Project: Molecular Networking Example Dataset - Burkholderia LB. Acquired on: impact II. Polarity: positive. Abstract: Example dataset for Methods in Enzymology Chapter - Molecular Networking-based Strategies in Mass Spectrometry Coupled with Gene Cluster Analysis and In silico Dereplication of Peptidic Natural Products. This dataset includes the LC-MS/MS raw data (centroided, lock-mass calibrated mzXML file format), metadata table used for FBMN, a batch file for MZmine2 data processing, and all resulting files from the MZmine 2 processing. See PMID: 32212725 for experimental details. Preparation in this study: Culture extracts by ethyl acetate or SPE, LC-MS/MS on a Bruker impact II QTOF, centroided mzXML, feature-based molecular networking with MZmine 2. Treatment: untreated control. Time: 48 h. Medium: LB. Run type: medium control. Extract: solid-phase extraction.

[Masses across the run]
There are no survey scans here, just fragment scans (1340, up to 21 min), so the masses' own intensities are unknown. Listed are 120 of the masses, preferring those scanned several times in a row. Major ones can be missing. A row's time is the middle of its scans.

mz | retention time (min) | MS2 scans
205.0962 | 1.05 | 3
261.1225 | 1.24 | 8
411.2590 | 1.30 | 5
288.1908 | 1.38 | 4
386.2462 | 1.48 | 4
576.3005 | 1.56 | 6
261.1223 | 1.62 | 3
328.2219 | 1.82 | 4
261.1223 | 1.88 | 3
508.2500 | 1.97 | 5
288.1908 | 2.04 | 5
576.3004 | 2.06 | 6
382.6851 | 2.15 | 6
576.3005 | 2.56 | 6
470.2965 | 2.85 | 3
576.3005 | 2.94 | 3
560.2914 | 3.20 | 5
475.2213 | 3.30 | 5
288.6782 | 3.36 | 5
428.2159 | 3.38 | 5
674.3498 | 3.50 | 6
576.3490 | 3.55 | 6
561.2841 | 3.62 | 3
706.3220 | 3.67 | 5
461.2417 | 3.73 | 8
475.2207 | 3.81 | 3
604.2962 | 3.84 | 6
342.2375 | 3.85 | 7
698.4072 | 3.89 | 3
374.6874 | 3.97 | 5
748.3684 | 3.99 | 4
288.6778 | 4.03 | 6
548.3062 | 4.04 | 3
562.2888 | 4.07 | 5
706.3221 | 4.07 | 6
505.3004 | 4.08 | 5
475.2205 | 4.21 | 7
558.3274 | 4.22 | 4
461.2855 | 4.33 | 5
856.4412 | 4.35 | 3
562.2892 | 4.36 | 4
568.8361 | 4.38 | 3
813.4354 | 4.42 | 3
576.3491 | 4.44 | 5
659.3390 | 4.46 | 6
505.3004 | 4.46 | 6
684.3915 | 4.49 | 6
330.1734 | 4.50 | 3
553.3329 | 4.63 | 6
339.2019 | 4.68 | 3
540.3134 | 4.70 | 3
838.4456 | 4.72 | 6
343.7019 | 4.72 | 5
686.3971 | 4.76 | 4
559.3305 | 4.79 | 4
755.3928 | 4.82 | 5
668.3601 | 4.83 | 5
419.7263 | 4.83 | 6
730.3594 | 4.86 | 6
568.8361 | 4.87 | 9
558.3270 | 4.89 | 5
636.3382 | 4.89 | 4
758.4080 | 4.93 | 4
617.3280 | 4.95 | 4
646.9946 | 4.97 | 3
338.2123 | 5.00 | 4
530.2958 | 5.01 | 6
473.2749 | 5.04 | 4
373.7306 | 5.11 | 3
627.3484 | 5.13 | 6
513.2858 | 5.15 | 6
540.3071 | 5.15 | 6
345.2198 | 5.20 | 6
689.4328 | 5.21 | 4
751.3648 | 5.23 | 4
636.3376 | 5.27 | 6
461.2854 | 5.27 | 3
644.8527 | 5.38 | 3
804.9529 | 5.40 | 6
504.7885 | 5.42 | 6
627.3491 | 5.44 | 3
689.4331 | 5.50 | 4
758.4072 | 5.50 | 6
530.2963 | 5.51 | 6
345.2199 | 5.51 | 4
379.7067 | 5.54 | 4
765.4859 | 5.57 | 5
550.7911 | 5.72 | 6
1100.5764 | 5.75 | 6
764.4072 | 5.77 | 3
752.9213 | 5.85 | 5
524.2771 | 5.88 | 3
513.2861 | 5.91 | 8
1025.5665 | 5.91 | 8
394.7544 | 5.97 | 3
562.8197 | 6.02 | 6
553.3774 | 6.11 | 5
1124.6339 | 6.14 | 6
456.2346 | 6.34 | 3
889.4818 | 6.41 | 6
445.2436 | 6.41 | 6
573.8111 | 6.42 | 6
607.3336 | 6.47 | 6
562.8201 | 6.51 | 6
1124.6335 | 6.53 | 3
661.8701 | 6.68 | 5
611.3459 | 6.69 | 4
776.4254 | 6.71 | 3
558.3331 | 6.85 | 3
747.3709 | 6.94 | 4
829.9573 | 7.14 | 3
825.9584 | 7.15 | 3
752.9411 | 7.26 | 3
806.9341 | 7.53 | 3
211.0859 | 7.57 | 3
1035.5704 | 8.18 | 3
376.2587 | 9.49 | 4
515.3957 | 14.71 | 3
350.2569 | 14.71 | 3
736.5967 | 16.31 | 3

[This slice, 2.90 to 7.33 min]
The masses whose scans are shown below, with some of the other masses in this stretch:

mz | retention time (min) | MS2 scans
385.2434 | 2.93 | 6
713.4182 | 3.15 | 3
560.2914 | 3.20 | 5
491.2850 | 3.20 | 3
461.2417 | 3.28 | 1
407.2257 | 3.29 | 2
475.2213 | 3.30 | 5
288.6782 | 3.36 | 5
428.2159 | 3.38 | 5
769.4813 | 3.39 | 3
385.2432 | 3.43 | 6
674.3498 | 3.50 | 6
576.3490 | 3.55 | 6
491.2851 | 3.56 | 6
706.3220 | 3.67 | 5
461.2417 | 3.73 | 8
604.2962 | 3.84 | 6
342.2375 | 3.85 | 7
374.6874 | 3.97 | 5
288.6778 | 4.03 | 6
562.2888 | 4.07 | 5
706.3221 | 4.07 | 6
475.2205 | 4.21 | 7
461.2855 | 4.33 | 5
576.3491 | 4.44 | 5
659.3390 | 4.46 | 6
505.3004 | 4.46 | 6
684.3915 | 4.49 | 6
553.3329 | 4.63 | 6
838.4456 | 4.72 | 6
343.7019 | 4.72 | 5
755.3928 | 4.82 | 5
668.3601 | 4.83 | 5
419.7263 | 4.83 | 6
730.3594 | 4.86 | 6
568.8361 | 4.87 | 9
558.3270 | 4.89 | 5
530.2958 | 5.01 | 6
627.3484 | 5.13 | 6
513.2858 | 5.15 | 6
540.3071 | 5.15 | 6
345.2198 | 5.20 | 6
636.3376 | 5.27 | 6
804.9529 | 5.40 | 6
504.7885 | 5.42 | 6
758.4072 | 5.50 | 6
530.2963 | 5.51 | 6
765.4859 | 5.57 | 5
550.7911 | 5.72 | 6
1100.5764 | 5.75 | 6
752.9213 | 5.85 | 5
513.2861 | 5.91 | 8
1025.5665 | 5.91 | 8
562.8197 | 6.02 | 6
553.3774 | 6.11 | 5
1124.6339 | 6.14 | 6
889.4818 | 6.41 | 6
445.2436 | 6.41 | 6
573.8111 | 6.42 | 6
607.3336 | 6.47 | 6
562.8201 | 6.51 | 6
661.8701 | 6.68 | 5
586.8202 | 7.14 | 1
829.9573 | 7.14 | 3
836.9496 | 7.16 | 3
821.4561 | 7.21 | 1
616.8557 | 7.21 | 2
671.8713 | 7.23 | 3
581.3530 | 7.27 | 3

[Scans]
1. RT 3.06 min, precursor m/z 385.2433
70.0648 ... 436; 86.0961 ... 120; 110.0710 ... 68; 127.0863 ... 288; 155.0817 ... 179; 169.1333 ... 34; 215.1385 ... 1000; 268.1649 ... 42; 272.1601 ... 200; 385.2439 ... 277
Fragment formulas: 272.1601 C12H22N3O4+, 215.1385 C10H19N2O3+, 127.0863 C6H11N2O+, 70.0648 C4H8N+. C18H33N4O5+; most likely C18H32N4O5 as [M+H]+. No structure assigned. Confidence 1.00. Class: Polypeptides.
Possible structures for C18H32N4O5 [M+H]+ (probability):
  CC(C)CC(N)C(=O)NCC(=O)N1CCCC1C(=O)NC(C(=O)O)C(C)C (in silico), p=0.11
  CCC(C)C(N)C(=O)NCC(=O)N1CCCC1C(=O)NC(C(=O)O)C(C)C (in silico), p=0.09
  something else, p=0.80

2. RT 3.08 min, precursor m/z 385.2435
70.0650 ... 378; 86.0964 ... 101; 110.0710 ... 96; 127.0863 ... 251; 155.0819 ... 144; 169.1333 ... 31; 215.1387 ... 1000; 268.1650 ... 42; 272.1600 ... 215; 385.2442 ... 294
Assigned ions: 272.1600 C12H22N3O4+, 215.1387 C10H19N2O3+, 155.0819 C7H11N2O2+, 127.0863 C6H11N2O+, 86.0964 C5H12N+, 70.0650 C4H8N+. C18H33N4O5+; most likely C18H32N4O5 as [M+H]+. No structure assigned. Confidence 0.97. Class: Polypeptides.
Possible structures for C18H32N4O5 [M+H]+ (probability):
  CCC(C)C(N)C(=O)NCC(=O)N1CCCC1C(=O)NC(C(=O)O)C(C)C (in silico), p=0.11
  CC(C)CC(N)C(=O)NCC(=O)N1CCCC1C(=O)NC(C(=O)O)C(C)C (in silico), p=0.11
  something else, p=0.78

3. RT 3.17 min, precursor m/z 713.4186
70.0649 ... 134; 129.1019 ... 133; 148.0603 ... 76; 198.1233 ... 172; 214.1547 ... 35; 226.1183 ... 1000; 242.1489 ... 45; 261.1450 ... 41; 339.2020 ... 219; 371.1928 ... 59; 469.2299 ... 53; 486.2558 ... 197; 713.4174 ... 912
C32H57N8O10+; most likely C32H56N8O10 as [M+H]+. No structure assigned. Confidence 0.95. Class: Carboxylic acids and derivatives.

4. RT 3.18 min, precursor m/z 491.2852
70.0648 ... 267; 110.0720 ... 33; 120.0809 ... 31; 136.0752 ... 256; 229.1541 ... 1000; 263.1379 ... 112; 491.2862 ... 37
Fragments: 229.1541 C11H21N2O3+, 70.0648 C4H8N+. The ion is C25H39N4O6+. Confidence 0.99.

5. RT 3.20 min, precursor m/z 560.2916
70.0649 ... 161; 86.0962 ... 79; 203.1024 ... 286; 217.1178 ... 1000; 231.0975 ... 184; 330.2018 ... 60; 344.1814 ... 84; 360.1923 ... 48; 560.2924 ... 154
Peaks explained: 217.1178 C9H17N2O4+, 203.1024 C8H15N2O4+. C24H42N5O10+; most likely C24H41N5O10 as [M+H]+. No structure assigned. Confidence 0.97. Class: Polypeptides.
Possible structures for C24H41N5O10 [M+H]+ (probability):
  CCC(C)C(NC(=O)C(CCC(=O)O)NC(=O)C(N)C(C)O)C(=O)N1CCCC1C(=O)NC(C(=O)O)C(C)O (in silico), p=0.12
  CC(C)CC(NC(=O)C(CCC(=O)O)NC(=O)C(N)C(C)O)C(=O)N1CCCC1C(=O)NC(C(=O)O)C(C)O (in silico), p=0.07
  something else, p=0.81

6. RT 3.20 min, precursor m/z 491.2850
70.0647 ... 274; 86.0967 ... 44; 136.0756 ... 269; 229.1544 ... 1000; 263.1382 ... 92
Assigned product ions: 229.1544 C11H21N2O3+, 70.0647 C4H8N+. The ion is C25H39N4O6+. Confidence 0.99.

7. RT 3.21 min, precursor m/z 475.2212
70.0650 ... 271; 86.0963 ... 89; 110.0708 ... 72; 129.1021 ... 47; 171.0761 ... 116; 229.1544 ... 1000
Peaks explained: 229.1544 C11H21N2O3+, 171.0761 C7H11N2O3+, 129.1021 C6H13N2O+, 110.0708 C5H8N3+, 86.0963 C5H12N+, 70.0650 C4H8N+. The ion is C20H35N4O7S+. Confidence 1.00.

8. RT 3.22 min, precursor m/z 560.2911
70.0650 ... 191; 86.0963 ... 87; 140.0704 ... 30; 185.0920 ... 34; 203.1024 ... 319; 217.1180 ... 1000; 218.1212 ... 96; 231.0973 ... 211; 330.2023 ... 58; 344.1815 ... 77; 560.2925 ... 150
Assigned ions: 217.1180 C9H17N2O4+, 203.1024 C8H15N2O4+. C24H42N5O10+; most likely C24H41N5O10 as [M+H]+. No structure assigned. Confidence 0.97. Class: Polypeptides.
Possible structures for C24H41N5O10 [M+H]+ (probability):
  CCC(C)C(NC(=O)C(CCC(=O)O)NC(=O)C(N)C(C)O)C(=O)N1CCCC1C(=O)NC(C(=O)O)C(C)O (in silico), p=0.12
  CC(C)CC(NC(=O)C(CCC(=O)O)NC(=O)C(N)C(C)O)C(=O)N1CCCC1C(=O)NC(C(=O)O)C(C)O (in silico), p=0.07
  something else, p=0.81

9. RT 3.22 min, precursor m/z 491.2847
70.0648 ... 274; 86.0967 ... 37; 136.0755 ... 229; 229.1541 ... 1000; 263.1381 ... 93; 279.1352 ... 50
Fragments: 263.1381 C14H19N2O3+, 229.1541 C11H21N2O3+, 136.0755 C8H10NO+, 70.0648 C4H8N+. C25H39N4O6+; most likely C25H38N4O6 as [M+H]+. No structure assigned. Confidence 0.98.
Possible structures for C25H38N4O6 [M+H]+ (probability):
  tyrosyl-l-valyl-l-prolyl-l-leucine, CC(C)CC(NC(=O)C1CCCN1C(=O)C(NC(=O)C(N)Cc1ccc(O)cc1)C(C)C)C(=O)O, p=0.14
  CCC(C)C(NC(=O)C1CCCN1C(=O)C(NC(=O)C(N)Cc1ccc(O)cc1)C(C)C)C(=O)O (in silico), p=0.04
  something else, p=0.82

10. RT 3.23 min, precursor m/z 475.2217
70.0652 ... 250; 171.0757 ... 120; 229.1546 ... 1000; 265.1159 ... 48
Assigned product ions: 229.1546 C11H21N2O3+, 171.0757 C7H11N2O3+, 70.0652 C4H8N+. C20H35N4O7S+; most likely C20H34N4O7S as [M+H]+. No structure assigned. Confidence 0.98.
Possible structures for C20H34N4O7S [M+H]+ (probability):
  CCC(C)C(NC(=O)C1CCCN1C(=O)C(CCSC)NC(=O)C(N)CC(=O)O)C(=O)O (in silico), p=0.08
  CSCCC(NC(=O)C(N)CC(=O)O)C(=O)N1CCCC1C(=O)NC(CC(C)C)C(=O)O (in silico), p=0.04
  something else, p=0.88

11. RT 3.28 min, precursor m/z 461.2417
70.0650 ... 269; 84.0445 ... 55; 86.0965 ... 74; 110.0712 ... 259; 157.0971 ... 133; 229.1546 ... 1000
Fragment formulas: 229.1546 C11H21N2O3+, 70.0650 C4H8N+. The ion is C20H37N4O6S+. Confidence 1.00. Class: Carboxylic acids and derivatives.

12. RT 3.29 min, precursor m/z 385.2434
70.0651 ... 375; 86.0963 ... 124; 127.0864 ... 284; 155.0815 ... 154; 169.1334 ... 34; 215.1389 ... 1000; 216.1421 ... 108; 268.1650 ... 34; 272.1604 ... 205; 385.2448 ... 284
Assigned ions: 215.1389 C10H19N2O3+, 70.0651 C4H8N+. C18H33N4O5+; most likely C18H32N4O5 as [M+H]+. No structure assigned. Confidence 1.00. Class: Polypeptides.
Possible structures for C18H32N4O5 [M+H]+ (probability):
  CC(C)CC(N)C(=O)NCC(=O)N1CCCC1C(=O)NC(C(=O)O)C(C)C (in silico), p=0.11
  CCC(C)C(N)C(=O)NCC(=O)N1CCCC1C(=O)NC(C(=O)O)C(C)C (in silico), p=0.09
  something else, p=0.80

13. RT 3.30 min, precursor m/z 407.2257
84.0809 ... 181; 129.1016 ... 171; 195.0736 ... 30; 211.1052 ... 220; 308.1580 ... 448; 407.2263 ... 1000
Peaks explained: 308.1580 C13H23N3NaO4+, 211.1052 C8H16N2NaO3+. C18H32N4NaO5+; most likely C18H32N4O5 as [M+Na]+. No structure assigned. Confidence 1.00.
Possible structures for C18H32N4O5 [M+Na]+ (probability):
  CC(C)CC(N)C(=O)NCC(=O)N1CCCC1C(=O)NC(C(=O)O)C(C)C (in silico), p=0.05
  CCC(C)C(N)C(=O)NCC(=O)N1CCCC1C(=O)NC(C(=O)O)C(C)C (in silico), p=0.05
  something else, p=0.90

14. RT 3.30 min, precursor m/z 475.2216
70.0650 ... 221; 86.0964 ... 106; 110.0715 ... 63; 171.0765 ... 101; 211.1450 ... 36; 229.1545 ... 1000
Assigned product ions: 229.1545 C11H21N2O3+, 86.0964 C5H12N+, 70.0650 C4H8N+. The ion is C20H35N4O7S+. Confidence 1.00.

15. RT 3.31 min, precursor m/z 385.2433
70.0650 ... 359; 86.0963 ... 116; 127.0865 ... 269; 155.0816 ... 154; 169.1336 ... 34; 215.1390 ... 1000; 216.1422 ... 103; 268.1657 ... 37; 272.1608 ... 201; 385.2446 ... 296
Peaks explained: 272.1608 C12H22N3O4+, 215.1390 C10H19N2O3+, 127.0865 C6H11N2O+, 70.0650 C4H8N+. C18H33N4O5+; most likely C18H32N4O5 as [M+H]+. No structure assigned. Confidence 1.00. Class: Polypeptides.
Possible structures for C18H32N4O5 [M+H]+ (probability):
  CC(C)CC(N)C(=O)NCC(=O)N1CCCC1C(=O)NC(C(=O)O)C(C)C (in silico), p=0.11
  CCC(C)C(N)C(=O)NCC(=O)N1CCCC1C(=O)NC(C(=O)O)C(C)C (in silico), p=0.09
  something else, p=0.80

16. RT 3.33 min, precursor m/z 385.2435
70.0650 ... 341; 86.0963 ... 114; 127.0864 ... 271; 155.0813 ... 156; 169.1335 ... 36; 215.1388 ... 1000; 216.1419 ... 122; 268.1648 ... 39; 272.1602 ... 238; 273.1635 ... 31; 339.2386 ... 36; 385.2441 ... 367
Fragment formulas: 272.1602 C12H22N3O4+, 215.1388 C10H19N2O3+, 155.0813 C7H11N2O2+, 127.0864 C6H11N2O+, 86.0963 C5H12N+, 70.0650 C4H8N+. The ion is C18H33N4O5+. Confidence 1.00. Class: Polypeptides.

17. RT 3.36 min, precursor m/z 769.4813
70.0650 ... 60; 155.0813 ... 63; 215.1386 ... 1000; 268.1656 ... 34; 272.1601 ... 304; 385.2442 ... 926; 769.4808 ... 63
Peaks explained: 272.1601 C12H22N3O4+, 215.1386 C10H19N2O3+, 155.0813 C7H11N2O2+, 70.0650 C4H8N+. The ion is C36H65N8O10+. Confidence 0.99. Class: Polypeptides.

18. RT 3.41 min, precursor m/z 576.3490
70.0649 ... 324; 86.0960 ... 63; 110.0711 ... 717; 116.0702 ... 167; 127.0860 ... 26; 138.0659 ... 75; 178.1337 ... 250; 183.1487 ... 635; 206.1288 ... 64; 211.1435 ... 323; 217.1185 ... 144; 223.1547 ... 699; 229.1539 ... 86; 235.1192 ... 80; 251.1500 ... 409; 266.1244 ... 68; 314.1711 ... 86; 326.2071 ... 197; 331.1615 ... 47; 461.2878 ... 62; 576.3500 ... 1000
Fragments: 223.1547 C11H19N4O+, 183.1487 C10H19N2O+, 110.0711 C5H8N3+. C28H46N7O6+; most likely C28H45N7O6 as [M+H]+. No structure assigned. Confidence 0.99. Class: Polypeptides.

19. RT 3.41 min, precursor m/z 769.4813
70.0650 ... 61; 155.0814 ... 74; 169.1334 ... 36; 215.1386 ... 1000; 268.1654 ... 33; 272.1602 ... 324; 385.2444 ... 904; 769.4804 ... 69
Assigned product ions: 215.1386 C10H19N2O3+, 155.0814 C7H11N2O2+, 70.0650 C4H8N+. The ion is C36H65N8O10+. Confidence 0.99. Class: Polypeptides.

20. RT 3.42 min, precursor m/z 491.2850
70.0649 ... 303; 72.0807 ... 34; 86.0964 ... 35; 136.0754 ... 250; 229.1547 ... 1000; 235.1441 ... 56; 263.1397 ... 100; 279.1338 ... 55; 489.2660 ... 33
Assigned ions: 279.1338 C14H19N2O4+, 235.1441 C13H19N2O2+, 229.1547 C11H21N2O3+, 136.0754 C8H10NO+, 70.0649 C4H8N+. C25H39N4O6+; most likely C25H38N4O6 as [M+H]+. No structure assigned. Confidence 0.98.
Possible structures for C25H38N4O6 [M+H]+ (probability):
  tyrosyl-l-valyl-l-prolyl-l-leucine, CC(C)CC(NC(=O)C1CCCN1C(=O)C(NC(=O)C(N)Cc1ccc(O)cc1)C(C)C)C(=O)O, p=0.14
  CCC(C)C(NC(=O)C1CCCN1C(=O)C(NC(=O)C(N)Cc1ccc(O)cc1)C(C)C)C(=O)O (in silico), p=0.04
  something else, p=0.82

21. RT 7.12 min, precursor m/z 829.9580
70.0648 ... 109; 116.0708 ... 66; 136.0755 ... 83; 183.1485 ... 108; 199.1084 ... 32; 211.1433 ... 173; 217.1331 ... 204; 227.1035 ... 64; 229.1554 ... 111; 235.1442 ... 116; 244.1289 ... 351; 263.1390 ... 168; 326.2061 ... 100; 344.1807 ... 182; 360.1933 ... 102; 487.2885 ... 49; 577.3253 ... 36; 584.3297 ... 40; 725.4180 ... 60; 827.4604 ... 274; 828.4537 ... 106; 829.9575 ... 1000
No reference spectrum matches. Formula: undetermined. Fragments with one fitting formula: 136.0755 C8H10NO+, 116.0708 C5H10NO2+, 70.0648 C4H8N+.

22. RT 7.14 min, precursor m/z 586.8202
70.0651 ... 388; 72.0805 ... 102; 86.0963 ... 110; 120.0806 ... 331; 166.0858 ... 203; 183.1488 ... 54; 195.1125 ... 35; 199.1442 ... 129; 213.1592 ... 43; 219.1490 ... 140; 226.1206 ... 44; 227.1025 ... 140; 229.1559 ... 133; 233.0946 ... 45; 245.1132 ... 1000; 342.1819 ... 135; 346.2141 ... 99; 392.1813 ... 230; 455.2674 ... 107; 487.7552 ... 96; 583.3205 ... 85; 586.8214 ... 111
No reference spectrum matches. Formula: undetermined. Fragments with one fitting formula: 120.0806 C8H10N+, 86.0963 C5H12N+, 72.0805 C4H10N+, 70.0651 C4H8N+.

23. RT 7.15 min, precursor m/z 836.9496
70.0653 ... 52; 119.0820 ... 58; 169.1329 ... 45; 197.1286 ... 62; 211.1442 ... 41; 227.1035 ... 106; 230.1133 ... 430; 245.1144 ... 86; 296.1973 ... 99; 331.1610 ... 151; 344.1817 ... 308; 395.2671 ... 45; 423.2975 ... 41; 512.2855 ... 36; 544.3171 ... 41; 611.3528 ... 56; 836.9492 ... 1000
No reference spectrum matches. Formula: undetermined. Fragments with one fitting formula: 169.1329 C9H17N2O+, 70.0653 C4H8N+.

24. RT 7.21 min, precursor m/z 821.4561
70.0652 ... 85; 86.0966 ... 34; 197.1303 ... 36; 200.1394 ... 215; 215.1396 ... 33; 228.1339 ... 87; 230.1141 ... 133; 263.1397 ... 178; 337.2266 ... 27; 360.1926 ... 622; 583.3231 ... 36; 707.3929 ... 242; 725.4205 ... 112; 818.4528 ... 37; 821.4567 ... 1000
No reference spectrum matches. Formula: undetermined. Fragments with one fitting formula: 86.0966 C5H12N+, 70.0652 C4H8N+.

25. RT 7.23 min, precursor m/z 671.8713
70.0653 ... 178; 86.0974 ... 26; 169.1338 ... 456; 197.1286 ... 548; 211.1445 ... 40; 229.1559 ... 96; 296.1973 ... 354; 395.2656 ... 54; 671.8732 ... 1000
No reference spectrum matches. Formula: undetermined. Fragments with one fitting formula: 169.1338 C9H17N2O+, 70.0653 C4H8N+.

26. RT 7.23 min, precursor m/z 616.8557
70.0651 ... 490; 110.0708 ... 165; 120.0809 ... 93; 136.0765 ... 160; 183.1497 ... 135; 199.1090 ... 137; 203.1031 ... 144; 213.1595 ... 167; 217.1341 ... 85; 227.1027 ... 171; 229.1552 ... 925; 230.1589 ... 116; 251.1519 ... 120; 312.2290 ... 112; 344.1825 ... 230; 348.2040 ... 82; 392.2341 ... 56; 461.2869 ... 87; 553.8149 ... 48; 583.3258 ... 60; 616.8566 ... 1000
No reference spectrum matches. Formula: undetermined. Fragments with one fitting formula: 120.0809 C8H10N+, 110.0708 C5H8N3+, 70.0651 C4H8N+.

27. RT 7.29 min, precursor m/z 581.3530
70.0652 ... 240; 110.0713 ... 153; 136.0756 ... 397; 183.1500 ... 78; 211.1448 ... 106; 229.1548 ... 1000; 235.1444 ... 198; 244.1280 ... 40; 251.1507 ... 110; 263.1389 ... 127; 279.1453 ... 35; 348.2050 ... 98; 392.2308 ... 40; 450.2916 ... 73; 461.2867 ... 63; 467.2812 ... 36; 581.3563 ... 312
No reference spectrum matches. Formula: undetermined. Fragments with one fitting formula: 136.0756 C8H10NO+, 110.0713 C5H8N3+, 70.0652 C4H8N+.

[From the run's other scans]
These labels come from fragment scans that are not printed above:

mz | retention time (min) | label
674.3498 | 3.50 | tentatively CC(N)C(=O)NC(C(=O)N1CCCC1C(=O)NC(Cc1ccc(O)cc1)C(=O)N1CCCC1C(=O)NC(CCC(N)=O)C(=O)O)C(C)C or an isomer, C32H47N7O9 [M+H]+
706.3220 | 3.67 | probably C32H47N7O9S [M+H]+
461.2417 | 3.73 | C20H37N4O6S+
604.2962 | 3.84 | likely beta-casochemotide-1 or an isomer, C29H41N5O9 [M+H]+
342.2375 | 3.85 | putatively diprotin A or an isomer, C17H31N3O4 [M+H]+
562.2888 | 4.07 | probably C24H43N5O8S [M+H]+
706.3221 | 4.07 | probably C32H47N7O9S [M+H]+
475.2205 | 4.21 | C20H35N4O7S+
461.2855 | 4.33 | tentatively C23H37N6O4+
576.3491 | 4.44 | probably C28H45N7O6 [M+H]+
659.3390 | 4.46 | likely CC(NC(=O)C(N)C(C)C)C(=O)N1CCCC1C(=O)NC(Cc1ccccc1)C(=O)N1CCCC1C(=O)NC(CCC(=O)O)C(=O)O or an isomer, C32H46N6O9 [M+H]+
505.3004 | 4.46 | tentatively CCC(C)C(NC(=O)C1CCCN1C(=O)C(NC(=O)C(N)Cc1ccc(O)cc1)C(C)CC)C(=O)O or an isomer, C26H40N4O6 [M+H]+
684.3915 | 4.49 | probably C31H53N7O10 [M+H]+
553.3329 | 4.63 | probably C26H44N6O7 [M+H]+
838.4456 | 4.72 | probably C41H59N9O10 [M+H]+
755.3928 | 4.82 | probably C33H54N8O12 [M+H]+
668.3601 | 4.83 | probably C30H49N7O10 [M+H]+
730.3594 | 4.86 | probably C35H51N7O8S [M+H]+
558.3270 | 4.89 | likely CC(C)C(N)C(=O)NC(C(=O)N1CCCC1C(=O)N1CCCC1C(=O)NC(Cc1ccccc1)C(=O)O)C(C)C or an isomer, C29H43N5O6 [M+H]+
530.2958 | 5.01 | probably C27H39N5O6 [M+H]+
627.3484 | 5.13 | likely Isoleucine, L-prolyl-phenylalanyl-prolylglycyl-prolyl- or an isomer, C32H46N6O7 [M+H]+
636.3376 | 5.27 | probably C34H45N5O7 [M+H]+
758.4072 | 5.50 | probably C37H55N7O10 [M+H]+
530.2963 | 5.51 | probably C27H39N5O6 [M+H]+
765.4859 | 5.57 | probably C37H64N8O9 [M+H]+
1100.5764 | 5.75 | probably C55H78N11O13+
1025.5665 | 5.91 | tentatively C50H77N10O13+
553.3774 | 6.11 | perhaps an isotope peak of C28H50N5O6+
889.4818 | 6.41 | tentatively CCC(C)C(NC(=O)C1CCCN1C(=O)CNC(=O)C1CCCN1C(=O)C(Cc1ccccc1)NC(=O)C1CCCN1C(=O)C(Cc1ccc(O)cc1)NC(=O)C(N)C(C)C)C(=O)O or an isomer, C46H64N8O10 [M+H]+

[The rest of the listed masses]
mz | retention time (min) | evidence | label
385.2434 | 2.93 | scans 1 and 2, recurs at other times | probably C18H32N4O5 [M+H]+ (perhaps background, or a peak's tail)
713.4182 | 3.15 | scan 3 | probably C32H56N8O10 [M+H]+
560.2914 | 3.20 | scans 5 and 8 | probably C24H41N5O10 [M+H]+
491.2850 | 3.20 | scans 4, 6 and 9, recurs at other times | probably C25H38N4O6 [M+H]+ (perhaps background, or a peak's tail)
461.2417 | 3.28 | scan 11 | C20H37N4O6S+
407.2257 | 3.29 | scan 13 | probably C18H32N4O5 [M+Na]+
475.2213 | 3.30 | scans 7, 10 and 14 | probably C20H34N4O7S [M+H]+
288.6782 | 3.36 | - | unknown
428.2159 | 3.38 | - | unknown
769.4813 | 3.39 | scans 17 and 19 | C36H65N8O10+
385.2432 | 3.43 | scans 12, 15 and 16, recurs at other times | probably C18H32N4O5 [M+H]+ (perhaps background, or a peak's tail)
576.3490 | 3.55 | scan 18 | probably C28H45N7O6 [M+H]+
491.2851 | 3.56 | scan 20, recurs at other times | probably C25H38N4O6 [M+H]+ (perhaps background, or a peak's tail)
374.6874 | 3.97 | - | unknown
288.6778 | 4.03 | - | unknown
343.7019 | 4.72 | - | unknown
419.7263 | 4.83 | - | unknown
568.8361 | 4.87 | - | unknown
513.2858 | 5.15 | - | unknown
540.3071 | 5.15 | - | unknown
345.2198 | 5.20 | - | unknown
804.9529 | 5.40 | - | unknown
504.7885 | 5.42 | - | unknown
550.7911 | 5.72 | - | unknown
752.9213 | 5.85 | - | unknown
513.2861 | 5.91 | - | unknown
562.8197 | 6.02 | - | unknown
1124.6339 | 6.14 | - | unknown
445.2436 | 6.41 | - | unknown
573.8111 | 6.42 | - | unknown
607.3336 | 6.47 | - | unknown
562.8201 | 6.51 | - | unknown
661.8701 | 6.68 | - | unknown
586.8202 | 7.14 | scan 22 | unknown
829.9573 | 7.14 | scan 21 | unknown
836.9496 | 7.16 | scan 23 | unknown
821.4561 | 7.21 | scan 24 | unknown
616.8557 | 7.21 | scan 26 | unknown
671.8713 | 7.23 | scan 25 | unknown
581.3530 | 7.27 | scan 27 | unknown